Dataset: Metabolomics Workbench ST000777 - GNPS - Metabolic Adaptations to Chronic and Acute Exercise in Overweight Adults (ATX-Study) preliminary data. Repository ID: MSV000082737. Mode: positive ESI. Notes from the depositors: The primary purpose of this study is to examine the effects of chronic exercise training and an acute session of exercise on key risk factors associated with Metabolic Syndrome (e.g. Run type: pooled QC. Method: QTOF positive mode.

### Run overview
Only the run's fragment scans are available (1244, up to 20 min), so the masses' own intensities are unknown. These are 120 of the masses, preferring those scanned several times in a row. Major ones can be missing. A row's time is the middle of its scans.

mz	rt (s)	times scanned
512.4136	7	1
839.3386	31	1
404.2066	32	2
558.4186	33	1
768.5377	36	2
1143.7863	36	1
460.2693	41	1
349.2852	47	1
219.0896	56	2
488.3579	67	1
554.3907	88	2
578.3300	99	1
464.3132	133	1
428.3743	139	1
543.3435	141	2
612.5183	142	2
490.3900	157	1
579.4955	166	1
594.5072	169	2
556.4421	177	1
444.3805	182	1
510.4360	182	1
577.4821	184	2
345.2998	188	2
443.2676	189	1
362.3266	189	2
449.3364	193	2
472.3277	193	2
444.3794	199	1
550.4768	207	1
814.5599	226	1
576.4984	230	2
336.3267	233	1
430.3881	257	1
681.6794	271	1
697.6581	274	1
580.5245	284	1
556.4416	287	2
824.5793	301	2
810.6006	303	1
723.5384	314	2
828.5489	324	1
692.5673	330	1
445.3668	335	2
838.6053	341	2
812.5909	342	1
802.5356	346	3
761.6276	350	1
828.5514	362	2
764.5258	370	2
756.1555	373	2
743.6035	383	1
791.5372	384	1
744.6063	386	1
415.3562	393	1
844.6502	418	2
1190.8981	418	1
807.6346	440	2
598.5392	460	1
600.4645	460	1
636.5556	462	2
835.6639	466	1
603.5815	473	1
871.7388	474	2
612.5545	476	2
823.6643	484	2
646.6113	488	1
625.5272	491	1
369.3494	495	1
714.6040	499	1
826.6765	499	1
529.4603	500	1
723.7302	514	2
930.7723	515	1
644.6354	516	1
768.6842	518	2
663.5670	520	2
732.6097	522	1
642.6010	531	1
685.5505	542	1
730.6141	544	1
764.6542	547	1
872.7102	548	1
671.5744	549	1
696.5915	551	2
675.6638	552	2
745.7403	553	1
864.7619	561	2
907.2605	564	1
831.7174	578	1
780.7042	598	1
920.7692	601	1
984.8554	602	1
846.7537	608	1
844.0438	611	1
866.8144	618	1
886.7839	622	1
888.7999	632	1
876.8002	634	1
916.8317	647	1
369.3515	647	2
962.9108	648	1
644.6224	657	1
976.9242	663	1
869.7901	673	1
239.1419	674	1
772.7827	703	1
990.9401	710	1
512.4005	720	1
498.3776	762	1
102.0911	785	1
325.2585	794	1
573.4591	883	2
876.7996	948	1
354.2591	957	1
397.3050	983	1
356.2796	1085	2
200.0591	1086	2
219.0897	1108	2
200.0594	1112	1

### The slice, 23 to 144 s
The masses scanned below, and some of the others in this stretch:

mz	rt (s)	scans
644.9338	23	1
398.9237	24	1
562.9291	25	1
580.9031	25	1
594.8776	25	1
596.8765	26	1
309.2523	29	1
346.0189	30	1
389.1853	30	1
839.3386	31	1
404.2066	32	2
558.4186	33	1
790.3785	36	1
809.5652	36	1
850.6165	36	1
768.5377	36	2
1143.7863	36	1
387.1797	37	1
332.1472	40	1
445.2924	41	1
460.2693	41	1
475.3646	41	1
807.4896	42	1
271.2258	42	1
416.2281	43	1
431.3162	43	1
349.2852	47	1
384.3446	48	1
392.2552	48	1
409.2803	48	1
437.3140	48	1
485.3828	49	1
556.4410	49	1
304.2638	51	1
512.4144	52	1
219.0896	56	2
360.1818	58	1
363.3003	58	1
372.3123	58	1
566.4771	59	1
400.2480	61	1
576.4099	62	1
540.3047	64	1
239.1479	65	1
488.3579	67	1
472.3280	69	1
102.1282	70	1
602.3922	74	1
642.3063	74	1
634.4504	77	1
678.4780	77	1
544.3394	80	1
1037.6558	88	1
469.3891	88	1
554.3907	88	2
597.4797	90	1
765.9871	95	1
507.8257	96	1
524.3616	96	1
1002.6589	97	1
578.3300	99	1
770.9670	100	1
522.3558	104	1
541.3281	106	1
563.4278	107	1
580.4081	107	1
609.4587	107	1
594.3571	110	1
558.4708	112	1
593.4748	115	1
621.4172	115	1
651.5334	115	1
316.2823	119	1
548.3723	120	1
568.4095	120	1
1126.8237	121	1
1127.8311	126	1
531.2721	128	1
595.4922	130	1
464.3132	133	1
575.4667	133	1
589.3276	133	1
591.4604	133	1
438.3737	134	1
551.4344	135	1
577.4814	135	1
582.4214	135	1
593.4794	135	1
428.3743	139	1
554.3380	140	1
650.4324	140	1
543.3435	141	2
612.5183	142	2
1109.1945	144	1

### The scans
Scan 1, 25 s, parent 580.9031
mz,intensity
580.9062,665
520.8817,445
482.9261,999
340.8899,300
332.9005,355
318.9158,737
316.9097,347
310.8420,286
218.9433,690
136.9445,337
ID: Likely inorganic or metal-containing ion.

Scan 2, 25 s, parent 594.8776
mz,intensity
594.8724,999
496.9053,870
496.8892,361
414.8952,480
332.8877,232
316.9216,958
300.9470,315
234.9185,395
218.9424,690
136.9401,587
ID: Likely inorganic or metal-containing ion.

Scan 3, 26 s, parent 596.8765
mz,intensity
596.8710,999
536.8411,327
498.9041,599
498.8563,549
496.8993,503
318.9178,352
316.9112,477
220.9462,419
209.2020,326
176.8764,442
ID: Likely inorganic or metal-containing ion.

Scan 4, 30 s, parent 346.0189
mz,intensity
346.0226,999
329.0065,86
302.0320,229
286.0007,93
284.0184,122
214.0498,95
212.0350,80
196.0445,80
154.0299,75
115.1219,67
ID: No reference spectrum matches. No formula scored well.

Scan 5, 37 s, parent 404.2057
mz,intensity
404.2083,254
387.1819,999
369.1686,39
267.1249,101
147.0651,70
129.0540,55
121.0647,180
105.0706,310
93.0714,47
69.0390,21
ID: Likely formula C22H26O6 ([M+NH4]+, ion C22H30NO6+).
Chance of each structure for C22H26O6 [M+NH4]+: Cc1ccc(C2OC3COC(c4ccc(C)cc4)OC3C(C(O)CO)O2)cc1: 47% | Cc1cccc(C2OC3COC(c4cccc(C)c4)OC3C(C(O)CO)O2)c1: 6% | Cc1ccccc1C1OC2COC(c3ccccc3C)OC2C(C(O)CO)O1: 5% | Cc1ccc(C2OCC(C3OC(c4ccc(C)cc4)OC3C(O)CO)O2)cc1: 4% | none of these: 38%
Peaks: 105.0706: C8H9+ | 121.0647: C8H9O+ | 147.0651: C6H11O4+ | 267.1249: C14H19O5+ | 387.1819: C22H27O6+ (NH3 lost) | 404.2083: C22H30NO6+ precursor

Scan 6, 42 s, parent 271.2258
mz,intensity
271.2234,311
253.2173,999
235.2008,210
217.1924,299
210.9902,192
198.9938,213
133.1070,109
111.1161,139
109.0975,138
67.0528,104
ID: Best ion formula, uncertain: C16H31O3+. A better scan would help confirm this.

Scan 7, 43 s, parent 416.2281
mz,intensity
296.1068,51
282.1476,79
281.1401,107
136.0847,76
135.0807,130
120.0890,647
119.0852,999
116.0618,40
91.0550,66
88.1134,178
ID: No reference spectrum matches. No formula scored well. Low-mass fragments fit 119.0852 C9H11+, 91.0550 C7H7+.

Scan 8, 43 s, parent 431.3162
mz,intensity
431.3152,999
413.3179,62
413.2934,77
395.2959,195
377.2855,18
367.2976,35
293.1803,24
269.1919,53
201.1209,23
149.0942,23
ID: Best ion formula, uncertain: C27H43O4+.
Peaks: 269.1919: C19H25O+ | 377.2855: C27H37O+ (3 H2O lost) | 395.2959: C27H39O2+ (2 H2O lost) | 431.3152: C27H43O4+ precursor

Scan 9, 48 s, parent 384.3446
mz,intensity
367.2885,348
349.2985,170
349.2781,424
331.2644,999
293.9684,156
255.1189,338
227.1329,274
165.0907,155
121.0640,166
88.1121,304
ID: Best ion formula, uncertain: C23H46NO3+. A better scan would help confirm this.

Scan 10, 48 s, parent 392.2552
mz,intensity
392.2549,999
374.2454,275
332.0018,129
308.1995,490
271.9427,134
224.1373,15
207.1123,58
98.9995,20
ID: Likely formula C21H33N3O4 ([M+H]+, ion C21H34N3O4+).
Chance of each structure for C21H33N3O4 [M+H]+: CC(C)(C)C(=O)Nc1cc(NC(=O)C(C)(C)C)c(O)c(NC(=O)C(C)(C)C)c1 (in silico): 20% | none of these: 80%
Peaks: 374.2454: C21H32N3O3+ (H2O lost) | 392.2549: C21H34N3O4+ precursor

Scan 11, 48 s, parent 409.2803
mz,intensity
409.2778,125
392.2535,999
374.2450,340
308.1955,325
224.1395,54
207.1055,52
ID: Appears at about the same time as scan 10, and the two masses fit one molecule, C21H33N3O4, as [M+H]+ there and [M+NH4]+ here. So this ion is probably C21H37N4O4+.
Chance of each structure for C21H33N3O4 [M+NH4]+: CC(C)(C)C(=O)Nc1cc(NC(=O)C(C)(C)C)c(O)c(NC(=O)C(C)(C)C)c1 (in silico): 17% | none of these: 83%
Peaks: 224.1395: C11H18N3O2+ | 374.2450: C21H32N3O3+ (H2O + NH3 lost) | 392.2535: C21H34N3O4+ (NH3 lost) | 409.2778: C21H37N4O4+ precursor

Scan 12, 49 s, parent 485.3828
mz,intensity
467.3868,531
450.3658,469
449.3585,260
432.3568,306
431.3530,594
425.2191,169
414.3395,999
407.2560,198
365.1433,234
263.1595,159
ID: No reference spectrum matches. No formula scored well. Losses from the precursor: 3 H2O to 431.3530.

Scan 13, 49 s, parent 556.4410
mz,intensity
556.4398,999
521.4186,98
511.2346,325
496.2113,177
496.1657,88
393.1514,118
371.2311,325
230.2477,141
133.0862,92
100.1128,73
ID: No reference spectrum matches. No formula scored well. Low-mass fragments fit 100.1128 C6H14N+.

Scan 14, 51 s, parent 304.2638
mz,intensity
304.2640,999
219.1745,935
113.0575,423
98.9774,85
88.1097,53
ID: Best ion formula, uncertain: C20H34NO+.
Peaks: 219.1745: C15H23O+ (C5H11N lost) | 304.2640: C20H34NO+ precursor

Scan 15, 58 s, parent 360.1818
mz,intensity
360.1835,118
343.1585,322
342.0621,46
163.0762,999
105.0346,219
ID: Tentatively Di(propylene glycol) dibenzoate, CC(COCC(C)OC(=O)c1ccccc1)OC(=O)c1ccccc1 or a related isomer (C20H22O5, [M+NH4]+).
Chance of each structure for C20H22O5 [M+NH4]+: Di(propylene glycol) dibenzoate, CC(COCC(C)OC(=O)c1ccccc1)OC(=O)c1ccccc1: 40% | 3-(3-benzoyloxypropoxy)propyl benzoate, O=C(OCCCOCCCOC(=O)c1ccccc1)c1ccccc1: 8% | 2-(2-benzoyloxypropoxy)propyl benzoate, CC(COC(=O)c1ccccc1)OCC(C)OC(=O)c1ccccc1: 4% | 2-(1-benzoyloxypropan-2-yloxy)propyl benzoate, CC(COC(=O)c1ccccc1)OC(C)COC(=O)c1ccccc1: 3% | none of these: 45%
Peaks: 105.0346: C7H5O+ | 163.0762: C10H11O2+ | 360.1835: C20H26NO5+ precursor

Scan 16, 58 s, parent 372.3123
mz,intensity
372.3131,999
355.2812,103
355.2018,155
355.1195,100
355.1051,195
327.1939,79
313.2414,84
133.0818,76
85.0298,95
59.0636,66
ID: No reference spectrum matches. No formula scored well. Losses from the precursor: C3H9N to 313.2414.

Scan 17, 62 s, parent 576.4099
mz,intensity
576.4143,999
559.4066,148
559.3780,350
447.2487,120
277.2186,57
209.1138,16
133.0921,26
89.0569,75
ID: Best ion formula, uncertain: C30H58NO9+. The call may need more than this one scan.

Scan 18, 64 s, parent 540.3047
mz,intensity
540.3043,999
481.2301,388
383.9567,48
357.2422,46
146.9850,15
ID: Best ion formula, uncertain: C26H48NNaO7P+. Another ion of the same compound would help confirm this.

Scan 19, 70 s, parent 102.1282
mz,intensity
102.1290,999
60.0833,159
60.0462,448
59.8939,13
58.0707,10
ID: Best ion formula, uncertain: C6H16N+.

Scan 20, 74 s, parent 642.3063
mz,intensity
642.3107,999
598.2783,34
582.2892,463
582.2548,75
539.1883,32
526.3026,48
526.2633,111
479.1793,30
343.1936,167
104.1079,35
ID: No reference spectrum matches. No formula scored well. Losses from the precursor: C2H4O2 to 582.2892. Low-mass fragments fit 104.1079 C5H14NO+.

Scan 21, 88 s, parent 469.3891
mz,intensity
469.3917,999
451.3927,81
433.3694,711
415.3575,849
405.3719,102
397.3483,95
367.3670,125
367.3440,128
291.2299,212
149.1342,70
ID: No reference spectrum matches. Candidate ion formulas, none certain: C28H53O5+, score 0.92. Top candidate: [M+H]+ of C28H52O5. If C28H53O5+: assigned ions: 433.3694 C28H49O3+, 415.3575 C28H47O2+, 405.3719 C27H49O2+, 397.3483 C28H45O+. Losses from the precursor: 2 H2O to 433.3694.

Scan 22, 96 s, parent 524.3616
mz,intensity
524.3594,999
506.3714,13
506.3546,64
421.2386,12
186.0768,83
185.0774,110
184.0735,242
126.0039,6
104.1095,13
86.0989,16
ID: Best ion formula, uncertain: C26H53NO7P+. The selected precursor is its M+2 isotope peak.

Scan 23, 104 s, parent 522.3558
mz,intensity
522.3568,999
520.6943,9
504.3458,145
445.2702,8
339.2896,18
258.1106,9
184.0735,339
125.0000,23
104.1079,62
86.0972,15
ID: LPC 18:1, C26H52NO7P, [M+H]+; lysophosphatidylcholine by its class-specific fragments.
Peaks: 86.0972: C5H12N+ | 104.1079: C5H14NO+ | 125.0000: C2H6O4P+ | 184.0735: C5H15NO4P+ | 339.2896: C21H39O3+ | 504.3458: C26H51NO6P+ (H2O lost) | 522.3568: C26H53NO7P+ precursor

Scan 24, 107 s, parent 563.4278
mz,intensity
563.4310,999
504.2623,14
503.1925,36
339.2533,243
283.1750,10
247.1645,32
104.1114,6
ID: Best ion formula, uncertain: C32H60NaO6+. Another ion of the same compound would help confirm this.

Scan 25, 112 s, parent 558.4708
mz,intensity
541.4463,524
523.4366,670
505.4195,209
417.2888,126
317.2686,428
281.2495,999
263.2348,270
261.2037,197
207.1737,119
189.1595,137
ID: Best ion formula, uncertain: C32H64NO6+.
Peaks: 281.2495: C18H33O2+ | 317.2686: C18H37O4+ | 523.4366: C32H59O5+ (H2O + NH3 lost) | 541.4463: C32H61O6+ (NH3 lost)

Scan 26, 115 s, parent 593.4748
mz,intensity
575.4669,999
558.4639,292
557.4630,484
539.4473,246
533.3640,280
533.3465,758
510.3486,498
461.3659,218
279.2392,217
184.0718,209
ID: Best ion formula, uncertain: C36H65O6+.

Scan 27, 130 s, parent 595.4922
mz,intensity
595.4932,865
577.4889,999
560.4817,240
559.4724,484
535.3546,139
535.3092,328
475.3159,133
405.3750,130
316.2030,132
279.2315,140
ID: Likely formula C36H66O6 ([M+H]+, ion C36H67O6+).

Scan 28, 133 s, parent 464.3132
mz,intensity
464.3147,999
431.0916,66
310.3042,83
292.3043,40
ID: Best ion formula, uncertain: C23H47NO6P+. A better scan would help confirm this.

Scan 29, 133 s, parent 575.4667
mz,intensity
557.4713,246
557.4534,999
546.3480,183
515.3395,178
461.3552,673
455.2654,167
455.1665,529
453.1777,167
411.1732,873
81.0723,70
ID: Best ion formula, uncertain: C36H63O5+. Another ion of the same compound would help confirm this.

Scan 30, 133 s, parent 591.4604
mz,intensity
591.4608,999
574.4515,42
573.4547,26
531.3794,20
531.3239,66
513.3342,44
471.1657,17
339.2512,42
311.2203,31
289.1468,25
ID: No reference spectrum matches. No formula scored well. Losses from the precursor: H2O to 573.4547.

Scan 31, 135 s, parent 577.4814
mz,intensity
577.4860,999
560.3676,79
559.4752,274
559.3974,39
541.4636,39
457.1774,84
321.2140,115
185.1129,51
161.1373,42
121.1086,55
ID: Best ion formula, uncertain: C36H65O5+.

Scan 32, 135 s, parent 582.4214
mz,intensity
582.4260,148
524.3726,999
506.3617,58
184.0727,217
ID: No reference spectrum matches. No formula scored well.

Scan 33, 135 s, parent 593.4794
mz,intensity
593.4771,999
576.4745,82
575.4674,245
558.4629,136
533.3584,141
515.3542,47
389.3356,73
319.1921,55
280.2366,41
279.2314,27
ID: Ion formula C36H65O6+; adduct and structure open. A better scan would help confirm this.
Peaks: 279.2314: C18H31O2+ | 319.1921: C19H27O4+ | 558.4629: C36H62O4+• | 575.4674: C36H63O5+ (H2O lost) | 576.4745: C36H64O5+• | 593.4771: C36H65O6+ precursor

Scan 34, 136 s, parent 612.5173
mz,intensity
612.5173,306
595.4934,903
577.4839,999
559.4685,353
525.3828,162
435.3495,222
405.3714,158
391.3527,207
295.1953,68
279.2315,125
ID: Best ion formula, uncertain: C36H70NO6+. The call may need more than this one scan.
Peaks: 279.2315: C18H31O2+ | 577.4839: C36H65O5+ (H2O + NH3 lost) | 595.4934: C36H67O6+ (NH3 lost) | 612.5173: C36H70NO6+ precursor

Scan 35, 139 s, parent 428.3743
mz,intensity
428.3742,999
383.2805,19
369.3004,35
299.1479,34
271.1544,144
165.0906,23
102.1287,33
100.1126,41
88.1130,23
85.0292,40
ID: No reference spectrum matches. No formula scored well. Low-mass fragments fit 102.1287 C6H16N+, 100.1126 C6H14N+, 88.1130 C5H14N+, 85.0292 C4H5O2+.

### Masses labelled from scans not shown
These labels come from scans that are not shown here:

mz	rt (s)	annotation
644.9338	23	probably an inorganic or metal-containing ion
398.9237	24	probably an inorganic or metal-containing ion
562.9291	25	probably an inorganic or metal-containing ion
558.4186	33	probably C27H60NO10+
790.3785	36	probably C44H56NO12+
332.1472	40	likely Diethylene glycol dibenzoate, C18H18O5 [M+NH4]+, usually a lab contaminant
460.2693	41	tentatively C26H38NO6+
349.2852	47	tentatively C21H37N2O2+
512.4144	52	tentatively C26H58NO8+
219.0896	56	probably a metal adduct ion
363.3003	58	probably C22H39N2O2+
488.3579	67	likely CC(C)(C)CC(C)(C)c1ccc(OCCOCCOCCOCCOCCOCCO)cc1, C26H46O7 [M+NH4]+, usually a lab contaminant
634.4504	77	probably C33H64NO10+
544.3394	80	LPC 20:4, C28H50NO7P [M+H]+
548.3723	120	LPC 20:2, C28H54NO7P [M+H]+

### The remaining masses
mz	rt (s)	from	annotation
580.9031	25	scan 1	probably an inorganic or metal-containing ion
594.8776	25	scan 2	probably an inorganic or metal-containing ion
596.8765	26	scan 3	probably an inorganic or metal-containing ion
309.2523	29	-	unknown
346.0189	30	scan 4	unknown
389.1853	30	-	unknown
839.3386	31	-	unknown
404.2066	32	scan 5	probably C22H26O6 [M+NH4]+
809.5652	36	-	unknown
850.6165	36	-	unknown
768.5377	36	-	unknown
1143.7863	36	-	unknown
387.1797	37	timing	probably [M+H]+ of the molecule that gives 404.2066 (C22H26O6)
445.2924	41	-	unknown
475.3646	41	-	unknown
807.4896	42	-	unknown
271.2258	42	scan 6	tentatively C16H31O3+
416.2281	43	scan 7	unknown
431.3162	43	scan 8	tentatively C27H43O4+
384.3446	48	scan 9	tentatively C23H46NO3+
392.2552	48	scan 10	probably C21H33N3O4 [M+H]+
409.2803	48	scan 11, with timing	probably [M+NH4]+ of the molecule that gives 392.2552 (C21H33N3O4)
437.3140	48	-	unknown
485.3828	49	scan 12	unknown
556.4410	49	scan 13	unknown
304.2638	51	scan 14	tentatively C20H34NO+
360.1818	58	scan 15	tentatively Di(propylene glycol) dibenzoate or an isomer, C20H22O5 [M+NH4]+, usually a lab contaminant
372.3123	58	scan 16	unknown
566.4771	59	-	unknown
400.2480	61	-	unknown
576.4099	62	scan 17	tentatively C30H58NO9+
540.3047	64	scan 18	tentatively C26H48NNaO7P+
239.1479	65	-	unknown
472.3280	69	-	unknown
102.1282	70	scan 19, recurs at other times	tentatively C6H16N+ (perhaps background, or a peak's tail)
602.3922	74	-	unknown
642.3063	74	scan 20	unknown
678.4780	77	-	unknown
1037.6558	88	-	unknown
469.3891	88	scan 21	unknown
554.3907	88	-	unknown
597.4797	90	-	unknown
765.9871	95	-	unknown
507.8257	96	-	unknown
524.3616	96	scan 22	perhaps an isotope peak of C26H53NO7P+
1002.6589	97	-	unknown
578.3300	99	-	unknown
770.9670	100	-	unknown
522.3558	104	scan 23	LPC 18:1, C26H52NO7P [M+H]+
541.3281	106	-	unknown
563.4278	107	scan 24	tentatively C32H60NaO6+
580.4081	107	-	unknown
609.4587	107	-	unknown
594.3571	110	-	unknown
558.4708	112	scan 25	tentatively C32H64NO6+
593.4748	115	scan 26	tentatively C36H65O6+
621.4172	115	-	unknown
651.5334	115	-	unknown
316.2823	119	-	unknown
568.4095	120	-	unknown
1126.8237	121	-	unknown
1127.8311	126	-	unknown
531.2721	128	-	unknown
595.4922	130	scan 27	probably C36H66O6 [M+H]+
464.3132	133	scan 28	tentatively C23H47NO6P+
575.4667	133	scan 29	tentatively C36H63O5+
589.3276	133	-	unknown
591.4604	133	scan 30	unknown
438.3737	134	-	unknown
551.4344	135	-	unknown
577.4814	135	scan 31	tentatively C36H65O5+
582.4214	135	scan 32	unknown
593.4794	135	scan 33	probably C36H65O6+
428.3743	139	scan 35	unknown
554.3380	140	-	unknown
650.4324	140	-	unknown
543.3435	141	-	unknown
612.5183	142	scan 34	tentatively C36H70NO6+
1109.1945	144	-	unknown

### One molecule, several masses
- At 32 s, 2 masses probably come from one molecule, C22H26O6: 404.2066 [M+NH4]+ and 387.1797 [M+H]+.
- At 48 s, 2 masses probably come from one molecule, C21H33N3O4: 392.2552 [M+H]+ and 409.2803 [M+NH4]+.